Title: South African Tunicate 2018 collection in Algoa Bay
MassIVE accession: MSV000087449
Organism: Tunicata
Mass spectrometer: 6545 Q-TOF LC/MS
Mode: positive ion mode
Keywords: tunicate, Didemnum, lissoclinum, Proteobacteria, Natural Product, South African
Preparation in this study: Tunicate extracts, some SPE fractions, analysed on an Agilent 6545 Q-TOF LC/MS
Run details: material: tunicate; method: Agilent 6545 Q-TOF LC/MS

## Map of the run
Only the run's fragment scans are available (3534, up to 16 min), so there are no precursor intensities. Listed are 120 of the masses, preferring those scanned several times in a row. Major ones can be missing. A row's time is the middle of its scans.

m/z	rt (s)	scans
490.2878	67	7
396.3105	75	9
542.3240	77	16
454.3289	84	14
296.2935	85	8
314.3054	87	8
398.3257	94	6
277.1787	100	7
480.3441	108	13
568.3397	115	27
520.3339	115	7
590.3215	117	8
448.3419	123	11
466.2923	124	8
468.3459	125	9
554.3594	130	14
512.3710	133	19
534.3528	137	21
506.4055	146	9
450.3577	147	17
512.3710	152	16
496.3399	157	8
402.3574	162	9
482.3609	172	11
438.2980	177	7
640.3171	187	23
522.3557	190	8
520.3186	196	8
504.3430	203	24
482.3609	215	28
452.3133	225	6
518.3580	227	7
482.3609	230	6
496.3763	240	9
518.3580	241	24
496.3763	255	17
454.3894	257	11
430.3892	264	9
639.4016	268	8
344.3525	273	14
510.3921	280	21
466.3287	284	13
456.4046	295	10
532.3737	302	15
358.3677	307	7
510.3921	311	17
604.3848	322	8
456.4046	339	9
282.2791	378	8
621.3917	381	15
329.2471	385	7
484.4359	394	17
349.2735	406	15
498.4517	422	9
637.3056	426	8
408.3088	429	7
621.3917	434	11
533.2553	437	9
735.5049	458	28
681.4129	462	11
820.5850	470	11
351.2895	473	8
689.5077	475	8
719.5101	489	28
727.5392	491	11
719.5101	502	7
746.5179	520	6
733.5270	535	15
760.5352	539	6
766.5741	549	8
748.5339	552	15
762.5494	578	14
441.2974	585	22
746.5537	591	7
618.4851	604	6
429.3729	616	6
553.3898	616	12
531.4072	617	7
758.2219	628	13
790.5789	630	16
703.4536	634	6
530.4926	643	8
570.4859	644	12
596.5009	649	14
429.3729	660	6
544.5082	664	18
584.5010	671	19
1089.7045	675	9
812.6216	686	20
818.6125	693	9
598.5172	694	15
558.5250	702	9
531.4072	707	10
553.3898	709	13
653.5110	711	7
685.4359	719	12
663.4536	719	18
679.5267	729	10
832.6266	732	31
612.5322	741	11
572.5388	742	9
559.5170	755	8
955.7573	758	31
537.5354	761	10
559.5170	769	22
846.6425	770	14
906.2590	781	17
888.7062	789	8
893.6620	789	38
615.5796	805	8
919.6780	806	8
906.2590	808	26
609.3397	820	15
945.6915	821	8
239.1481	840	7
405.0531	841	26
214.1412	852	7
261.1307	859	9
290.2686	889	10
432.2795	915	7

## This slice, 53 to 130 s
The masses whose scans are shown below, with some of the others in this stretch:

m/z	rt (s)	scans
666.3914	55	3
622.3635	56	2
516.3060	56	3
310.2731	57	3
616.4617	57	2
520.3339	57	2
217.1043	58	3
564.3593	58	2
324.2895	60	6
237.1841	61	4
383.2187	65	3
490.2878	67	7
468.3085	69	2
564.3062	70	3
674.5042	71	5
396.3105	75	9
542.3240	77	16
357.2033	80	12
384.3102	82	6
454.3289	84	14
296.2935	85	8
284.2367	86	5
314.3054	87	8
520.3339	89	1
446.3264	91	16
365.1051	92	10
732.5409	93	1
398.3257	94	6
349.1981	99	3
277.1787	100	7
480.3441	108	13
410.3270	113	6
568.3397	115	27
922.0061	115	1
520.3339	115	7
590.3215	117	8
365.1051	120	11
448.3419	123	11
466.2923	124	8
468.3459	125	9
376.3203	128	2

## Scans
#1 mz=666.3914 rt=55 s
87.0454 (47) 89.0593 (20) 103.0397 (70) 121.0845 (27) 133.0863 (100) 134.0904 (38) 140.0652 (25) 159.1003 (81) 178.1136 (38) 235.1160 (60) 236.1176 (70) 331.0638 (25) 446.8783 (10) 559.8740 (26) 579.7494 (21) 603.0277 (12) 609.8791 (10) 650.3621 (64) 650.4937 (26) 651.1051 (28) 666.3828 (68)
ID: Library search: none. Formula: undetermined. Small ions: 133.0863 C6H13O3+, 89.0593 C4H9O2+.

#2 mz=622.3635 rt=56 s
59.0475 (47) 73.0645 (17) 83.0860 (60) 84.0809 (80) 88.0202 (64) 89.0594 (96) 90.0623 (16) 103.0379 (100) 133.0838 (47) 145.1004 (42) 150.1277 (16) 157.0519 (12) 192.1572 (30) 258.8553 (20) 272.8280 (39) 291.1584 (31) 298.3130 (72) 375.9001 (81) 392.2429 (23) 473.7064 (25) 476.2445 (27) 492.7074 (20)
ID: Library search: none. Formula: undetermined. Small ions: 150.1277 C10H16N+, 145.1004 C11H13+, 103.0379 C4H7O3+, 89.0594 C4H9O2+, 84.0809 C5H10N+, 83.0860 C6H11+.

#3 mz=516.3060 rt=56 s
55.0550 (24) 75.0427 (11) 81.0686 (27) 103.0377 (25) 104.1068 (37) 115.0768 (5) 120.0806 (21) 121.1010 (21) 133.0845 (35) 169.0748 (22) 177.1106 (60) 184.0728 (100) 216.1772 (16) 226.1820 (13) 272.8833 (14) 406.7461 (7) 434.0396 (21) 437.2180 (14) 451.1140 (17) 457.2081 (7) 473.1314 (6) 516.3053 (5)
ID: Tentative composition C24H48NNaO7P+. This scan alone may not settle the call.
Peaks: 516.3053 C24H48NNaO7P+ (precursor); 121.1010 C9H13+; 120.0806 C8H10N+; 104.1068 C5H14NO+; 103.0377 C4H7O3+; 55.0550 C4H7+

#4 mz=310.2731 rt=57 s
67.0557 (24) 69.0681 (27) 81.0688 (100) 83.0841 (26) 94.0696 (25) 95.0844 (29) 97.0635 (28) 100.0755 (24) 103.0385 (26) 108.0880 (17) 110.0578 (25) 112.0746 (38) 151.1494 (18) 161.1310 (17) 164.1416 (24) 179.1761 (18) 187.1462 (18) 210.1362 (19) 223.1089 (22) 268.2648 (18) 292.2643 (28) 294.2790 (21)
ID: Tentative composition C19H36NO2+.

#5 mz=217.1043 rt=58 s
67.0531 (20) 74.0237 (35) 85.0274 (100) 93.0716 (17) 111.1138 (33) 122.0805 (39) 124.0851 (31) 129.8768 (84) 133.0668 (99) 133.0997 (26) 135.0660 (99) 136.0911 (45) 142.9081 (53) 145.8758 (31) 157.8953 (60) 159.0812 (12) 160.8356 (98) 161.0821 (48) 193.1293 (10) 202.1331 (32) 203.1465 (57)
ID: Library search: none. Formula: undetermined. Small ions: 122.0805 C4H12NO3+, 85.0274 C4H5O2+, 67.0531 C5H7+.

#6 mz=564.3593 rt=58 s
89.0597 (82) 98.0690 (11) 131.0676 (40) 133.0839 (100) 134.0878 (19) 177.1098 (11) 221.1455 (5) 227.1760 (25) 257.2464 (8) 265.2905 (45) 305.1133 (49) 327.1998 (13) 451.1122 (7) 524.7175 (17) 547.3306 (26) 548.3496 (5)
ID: The ion is C24H54NO13+.

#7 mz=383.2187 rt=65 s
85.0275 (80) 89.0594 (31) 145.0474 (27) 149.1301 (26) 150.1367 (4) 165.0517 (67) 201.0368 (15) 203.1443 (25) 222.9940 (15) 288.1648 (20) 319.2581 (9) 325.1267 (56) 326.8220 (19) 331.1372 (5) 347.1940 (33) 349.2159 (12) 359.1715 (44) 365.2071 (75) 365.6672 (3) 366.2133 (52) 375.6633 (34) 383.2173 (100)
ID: Tentative composition C22H32NaO4+.

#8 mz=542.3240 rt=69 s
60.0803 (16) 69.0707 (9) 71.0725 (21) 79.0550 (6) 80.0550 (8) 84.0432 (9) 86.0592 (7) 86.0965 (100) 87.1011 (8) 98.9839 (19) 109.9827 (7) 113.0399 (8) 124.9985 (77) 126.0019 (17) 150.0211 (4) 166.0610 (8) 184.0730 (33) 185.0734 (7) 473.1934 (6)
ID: lysophosphatidylcholine; LPC 20:5; C28H48NO7P; [M+H]+.
Peaks: 184.0730 C5H15NO4P+; 124.9985 C2H6O4P+; 98.9839 H4O4P+; 86.0965 C5H12N+; 86.0592 C4H8NO+; 84.0432 C4H6NO+; 69.0707 C5H9+; 60.0803 C3H10N+

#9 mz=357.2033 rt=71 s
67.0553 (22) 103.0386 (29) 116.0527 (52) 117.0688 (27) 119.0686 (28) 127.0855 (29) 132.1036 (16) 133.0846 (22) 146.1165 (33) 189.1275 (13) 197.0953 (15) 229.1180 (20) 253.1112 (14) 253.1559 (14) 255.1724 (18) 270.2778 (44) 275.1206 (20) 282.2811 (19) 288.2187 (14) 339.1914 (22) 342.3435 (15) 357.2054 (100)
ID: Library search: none. Formula: undetermined. Precursor loses H2O to 339.1914. Small ions: 117.0688 C9H9+, 103.0386 C4H7O3+.

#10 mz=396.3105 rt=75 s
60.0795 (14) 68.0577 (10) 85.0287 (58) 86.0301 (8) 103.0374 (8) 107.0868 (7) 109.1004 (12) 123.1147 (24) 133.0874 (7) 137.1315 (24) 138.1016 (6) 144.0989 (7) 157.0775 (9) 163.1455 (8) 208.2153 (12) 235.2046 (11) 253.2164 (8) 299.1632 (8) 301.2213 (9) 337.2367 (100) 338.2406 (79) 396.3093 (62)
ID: Level 3: CAR 16:2 | C23H41NO4 | [M+H]+. Double-bond position and branching are not determined.
Peaks: 396.3093 C23H42NO4+ (precursor); 337.2367 C20H33O4+ (C3H9N lost); 253.2164 C16H29O2+; 235.2046 C16H27O+; 137.1315 C10H17+; 109.1004 C8H13+; 85.0287 C4H5O2+

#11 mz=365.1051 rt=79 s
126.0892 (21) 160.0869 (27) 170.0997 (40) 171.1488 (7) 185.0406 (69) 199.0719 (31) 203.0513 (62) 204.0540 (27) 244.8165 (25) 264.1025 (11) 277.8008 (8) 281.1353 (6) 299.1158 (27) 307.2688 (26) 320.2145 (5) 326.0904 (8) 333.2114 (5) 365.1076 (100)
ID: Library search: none. Formula: undetermined. Precursor loses C6H10O5 to 203.0513, C6H12O6 to 185.0406.

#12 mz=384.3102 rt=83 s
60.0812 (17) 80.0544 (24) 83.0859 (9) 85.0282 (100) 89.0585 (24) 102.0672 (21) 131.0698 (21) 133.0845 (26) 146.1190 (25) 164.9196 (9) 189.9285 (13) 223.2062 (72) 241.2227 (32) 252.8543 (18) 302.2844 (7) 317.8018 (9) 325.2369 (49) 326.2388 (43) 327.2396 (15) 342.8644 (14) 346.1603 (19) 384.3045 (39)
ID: Lipid: CAR 15:1 (C22H41NO4, [M+H]+). The chain is known only by its carbons and double bonds.
Peaks: 325.2369 C19H33O4+ (C3H9N lost); 302.2844 C21H36N+; 223.2062 C15H27O+; 131.0698 C6H11O3+; 85.0282 C4H5O2+; 83.0859 C6H11+; 60.0812 C3H10N+

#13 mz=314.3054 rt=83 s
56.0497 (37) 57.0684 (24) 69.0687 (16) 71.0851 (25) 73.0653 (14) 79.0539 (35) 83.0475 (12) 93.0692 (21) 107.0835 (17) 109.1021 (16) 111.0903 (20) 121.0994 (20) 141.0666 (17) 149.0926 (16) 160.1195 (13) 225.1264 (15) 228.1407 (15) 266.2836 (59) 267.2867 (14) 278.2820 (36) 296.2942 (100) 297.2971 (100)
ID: The ion is C19H40NO2+.
Peaks: 296.2942 C19H38NO+ (H2O lost); 278.2820 C19H36N+ (2 H2O lost); 266.2836 C18H36N+ (CH4O2 lost); 93.0692 C7H9+; 79.0539 C6H7+; 73.0653 C4H9O+; 71.0851 C5H11+; 69.0687 C5H9+

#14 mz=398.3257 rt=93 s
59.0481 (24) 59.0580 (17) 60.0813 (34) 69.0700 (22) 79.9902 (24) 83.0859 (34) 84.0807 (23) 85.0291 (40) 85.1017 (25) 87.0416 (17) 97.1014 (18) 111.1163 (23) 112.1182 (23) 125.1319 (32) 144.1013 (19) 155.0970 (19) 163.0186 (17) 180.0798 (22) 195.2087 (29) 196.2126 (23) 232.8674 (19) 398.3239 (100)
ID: acylcarnitine; CAR 16:1; C23H43NO4; [M+H]+.
Peaks: 398.3239 C23H44NO4+ (precursor); 144.1013 C7H14NO2+; 125.1319 C9H17+; 111.1163 C8H15+; 97.1014 C7H13+; 85.1017 C6H13+; 85.0291 C4H5O2+; 84.0807 C5H10N+; 83.0859 C6H11+; 69.0700 C5H9+; 60.0813 C3H10N+; 59.0481 C3H7O+

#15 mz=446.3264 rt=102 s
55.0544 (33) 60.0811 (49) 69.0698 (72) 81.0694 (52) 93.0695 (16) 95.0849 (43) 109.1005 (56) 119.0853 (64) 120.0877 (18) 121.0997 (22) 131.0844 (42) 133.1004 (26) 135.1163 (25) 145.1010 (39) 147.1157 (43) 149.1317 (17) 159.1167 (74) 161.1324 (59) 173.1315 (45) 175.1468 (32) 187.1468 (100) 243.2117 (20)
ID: The ion is C27H44NO4+.
Peaks: 187.1468 C14H19+; 175.1468 C13H19+; 173.1315 C13H17+; 161.1324 C12H17+; 159.1167 C12H15+; 149.1317 C11H17+; 147.1157 C11H15+; 145.1010 C11H13+; 135.1163 C10H15+; 133.1004 C10H13+; 131.0844 C10H11+; 119.0853 C9H11+; 109.1005 C8H13+; 95.0849 C7H11+; 93.0695 C7H9+; 81.0694 C6H9+; 69.0698 C5H9+; 60.0811 C3H10N+; 55.0544 C4H7+

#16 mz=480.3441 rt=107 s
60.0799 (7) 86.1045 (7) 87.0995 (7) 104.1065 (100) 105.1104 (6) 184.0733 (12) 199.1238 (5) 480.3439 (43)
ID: Likely formula C24H50NO6P ([M+H]+, ion C24H51NO6P+). Likely class: Glycerophospholipids.
Peaks: 480.3439 C24H51NO6P+ (precursor); 184.0733 C5H15NO4P+; 104.1065 C5H14NO+; 60.0799 C3H10N+

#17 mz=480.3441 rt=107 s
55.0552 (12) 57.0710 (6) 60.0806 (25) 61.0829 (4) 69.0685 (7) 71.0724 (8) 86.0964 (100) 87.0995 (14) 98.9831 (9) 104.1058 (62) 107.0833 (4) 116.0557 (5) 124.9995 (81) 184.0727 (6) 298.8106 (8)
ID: Likely formula C24H50NO6P ([M+H]+, ion C24H51NO6P+). Likely class: Glycerophospholipids.
Peaks: 184.0727 C5H15NO4P+; 124.9995 C2H6O4P+; 104.1058 C5H14NO+; 98.9831 H4O4P+; 86.0964 C5H12N+; 60.0806 C3H10N+

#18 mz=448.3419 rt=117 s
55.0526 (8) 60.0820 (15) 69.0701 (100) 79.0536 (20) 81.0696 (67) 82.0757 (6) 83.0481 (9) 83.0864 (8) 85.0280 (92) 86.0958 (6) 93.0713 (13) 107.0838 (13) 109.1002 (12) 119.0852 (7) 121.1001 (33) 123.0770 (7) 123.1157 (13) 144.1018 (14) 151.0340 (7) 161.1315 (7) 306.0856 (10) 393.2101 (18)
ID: [M+H]+ of C27H45NO4. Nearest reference: CAR 20:4; the fit is partial.
Peaks: 144.1018 C7H14NO2+; 123.1157 C9H15+; 121.1001 C9H13+; 119.0852 C9H11+; 109.1002 C8H13+; 85.0280 C4H5O2+; 81.0696 C6H9+; 79.0536 C6H7+; 69.0701 C5H9+

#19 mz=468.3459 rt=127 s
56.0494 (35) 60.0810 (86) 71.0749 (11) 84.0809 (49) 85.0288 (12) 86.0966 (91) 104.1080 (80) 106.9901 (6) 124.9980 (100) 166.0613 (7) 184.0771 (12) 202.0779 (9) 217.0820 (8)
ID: The ion is C23H51NO6P+. Likely class: Glycerophospholipids.
Peaks: 217.0820 C6H18O6P+; 166.0613 C5H13NO3P+; 86.0966 C5H12N+; 85.0288 C4H5O2+; 84.0809 C5H10N+; 60.0810 C3H10N+; 56.0494 C3H6N+

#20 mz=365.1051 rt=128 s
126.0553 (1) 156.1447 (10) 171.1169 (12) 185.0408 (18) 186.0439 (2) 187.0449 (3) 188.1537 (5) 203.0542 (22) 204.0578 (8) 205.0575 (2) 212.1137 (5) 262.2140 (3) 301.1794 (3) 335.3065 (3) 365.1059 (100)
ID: Likely formula C12H22O11 ([M+Na]+, ion C12H22NaO11+).

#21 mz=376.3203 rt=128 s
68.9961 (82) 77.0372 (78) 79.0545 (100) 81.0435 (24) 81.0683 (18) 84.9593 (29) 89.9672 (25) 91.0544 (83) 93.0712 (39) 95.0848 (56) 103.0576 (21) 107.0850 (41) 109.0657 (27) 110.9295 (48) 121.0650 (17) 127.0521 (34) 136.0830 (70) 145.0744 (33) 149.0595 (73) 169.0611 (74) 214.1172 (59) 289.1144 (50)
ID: Tentative composition C24H42NO2+.

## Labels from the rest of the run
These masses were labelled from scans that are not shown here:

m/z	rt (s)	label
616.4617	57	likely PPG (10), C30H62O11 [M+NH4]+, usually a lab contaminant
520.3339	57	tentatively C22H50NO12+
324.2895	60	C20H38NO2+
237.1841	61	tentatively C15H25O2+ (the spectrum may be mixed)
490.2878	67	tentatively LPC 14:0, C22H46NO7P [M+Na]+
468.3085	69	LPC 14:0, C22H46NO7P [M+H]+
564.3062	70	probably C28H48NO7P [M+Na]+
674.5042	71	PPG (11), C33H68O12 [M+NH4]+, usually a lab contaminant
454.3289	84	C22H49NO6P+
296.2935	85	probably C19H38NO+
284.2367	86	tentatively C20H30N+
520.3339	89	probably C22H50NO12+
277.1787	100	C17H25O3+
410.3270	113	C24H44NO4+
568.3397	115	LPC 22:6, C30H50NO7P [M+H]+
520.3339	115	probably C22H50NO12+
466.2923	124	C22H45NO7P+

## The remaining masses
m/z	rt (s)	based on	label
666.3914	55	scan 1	unassigned
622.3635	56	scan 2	unassigned
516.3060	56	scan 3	tentatively C24H48NNaO7P+
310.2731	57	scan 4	tentatively C19H36NO2+
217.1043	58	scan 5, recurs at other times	unassigned (perhaps background, or a peak's tail)
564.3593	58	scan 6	probably C24H54NO13+
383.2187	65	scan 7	tentatively C22H32NaO4+
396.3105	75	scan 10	CAR 16:2, C23H41NO4 [M+H]+
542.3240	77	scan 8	LPC 20:5, C28H48NO7P [M+H]+
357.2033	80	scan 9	unassigned
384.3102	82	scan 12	CAR 15:1, C22H41NO4 [M+H]+
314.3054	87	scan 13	C19H40NO2+
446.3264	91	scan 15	C27H44NO4+
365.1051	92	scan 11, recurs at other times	unassigned (perhaps background, or a peak's tail)
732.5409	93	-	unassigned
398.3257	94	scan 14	CAR 16:1, C23H43NO4 [M+H]+
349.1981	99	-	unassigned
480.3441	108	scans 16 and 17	probably C24H50NO6P [M+H]+
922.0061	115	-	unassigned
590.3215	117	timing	probably [M+Na]+ of the molecule that gives 568.3397 (LPC 22:6)
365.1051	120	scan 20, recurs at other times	probably C12H22O11 [M+Na]+ (perhaps background, or a peak's tail)
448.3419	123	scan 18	tentatively CAR 20:4 or an isomer, C27H45NO4 [M+H]+
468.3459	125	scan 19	C23H51NO6P+
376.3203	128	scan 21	tentatively C24H42NO2+

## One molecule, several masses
- At 115 s, 2 masses probably come from one molecule, LPC 22:6 (C30H50NO7P): 568.3397 [M+H]+ and 590.3215 [M+Na]+.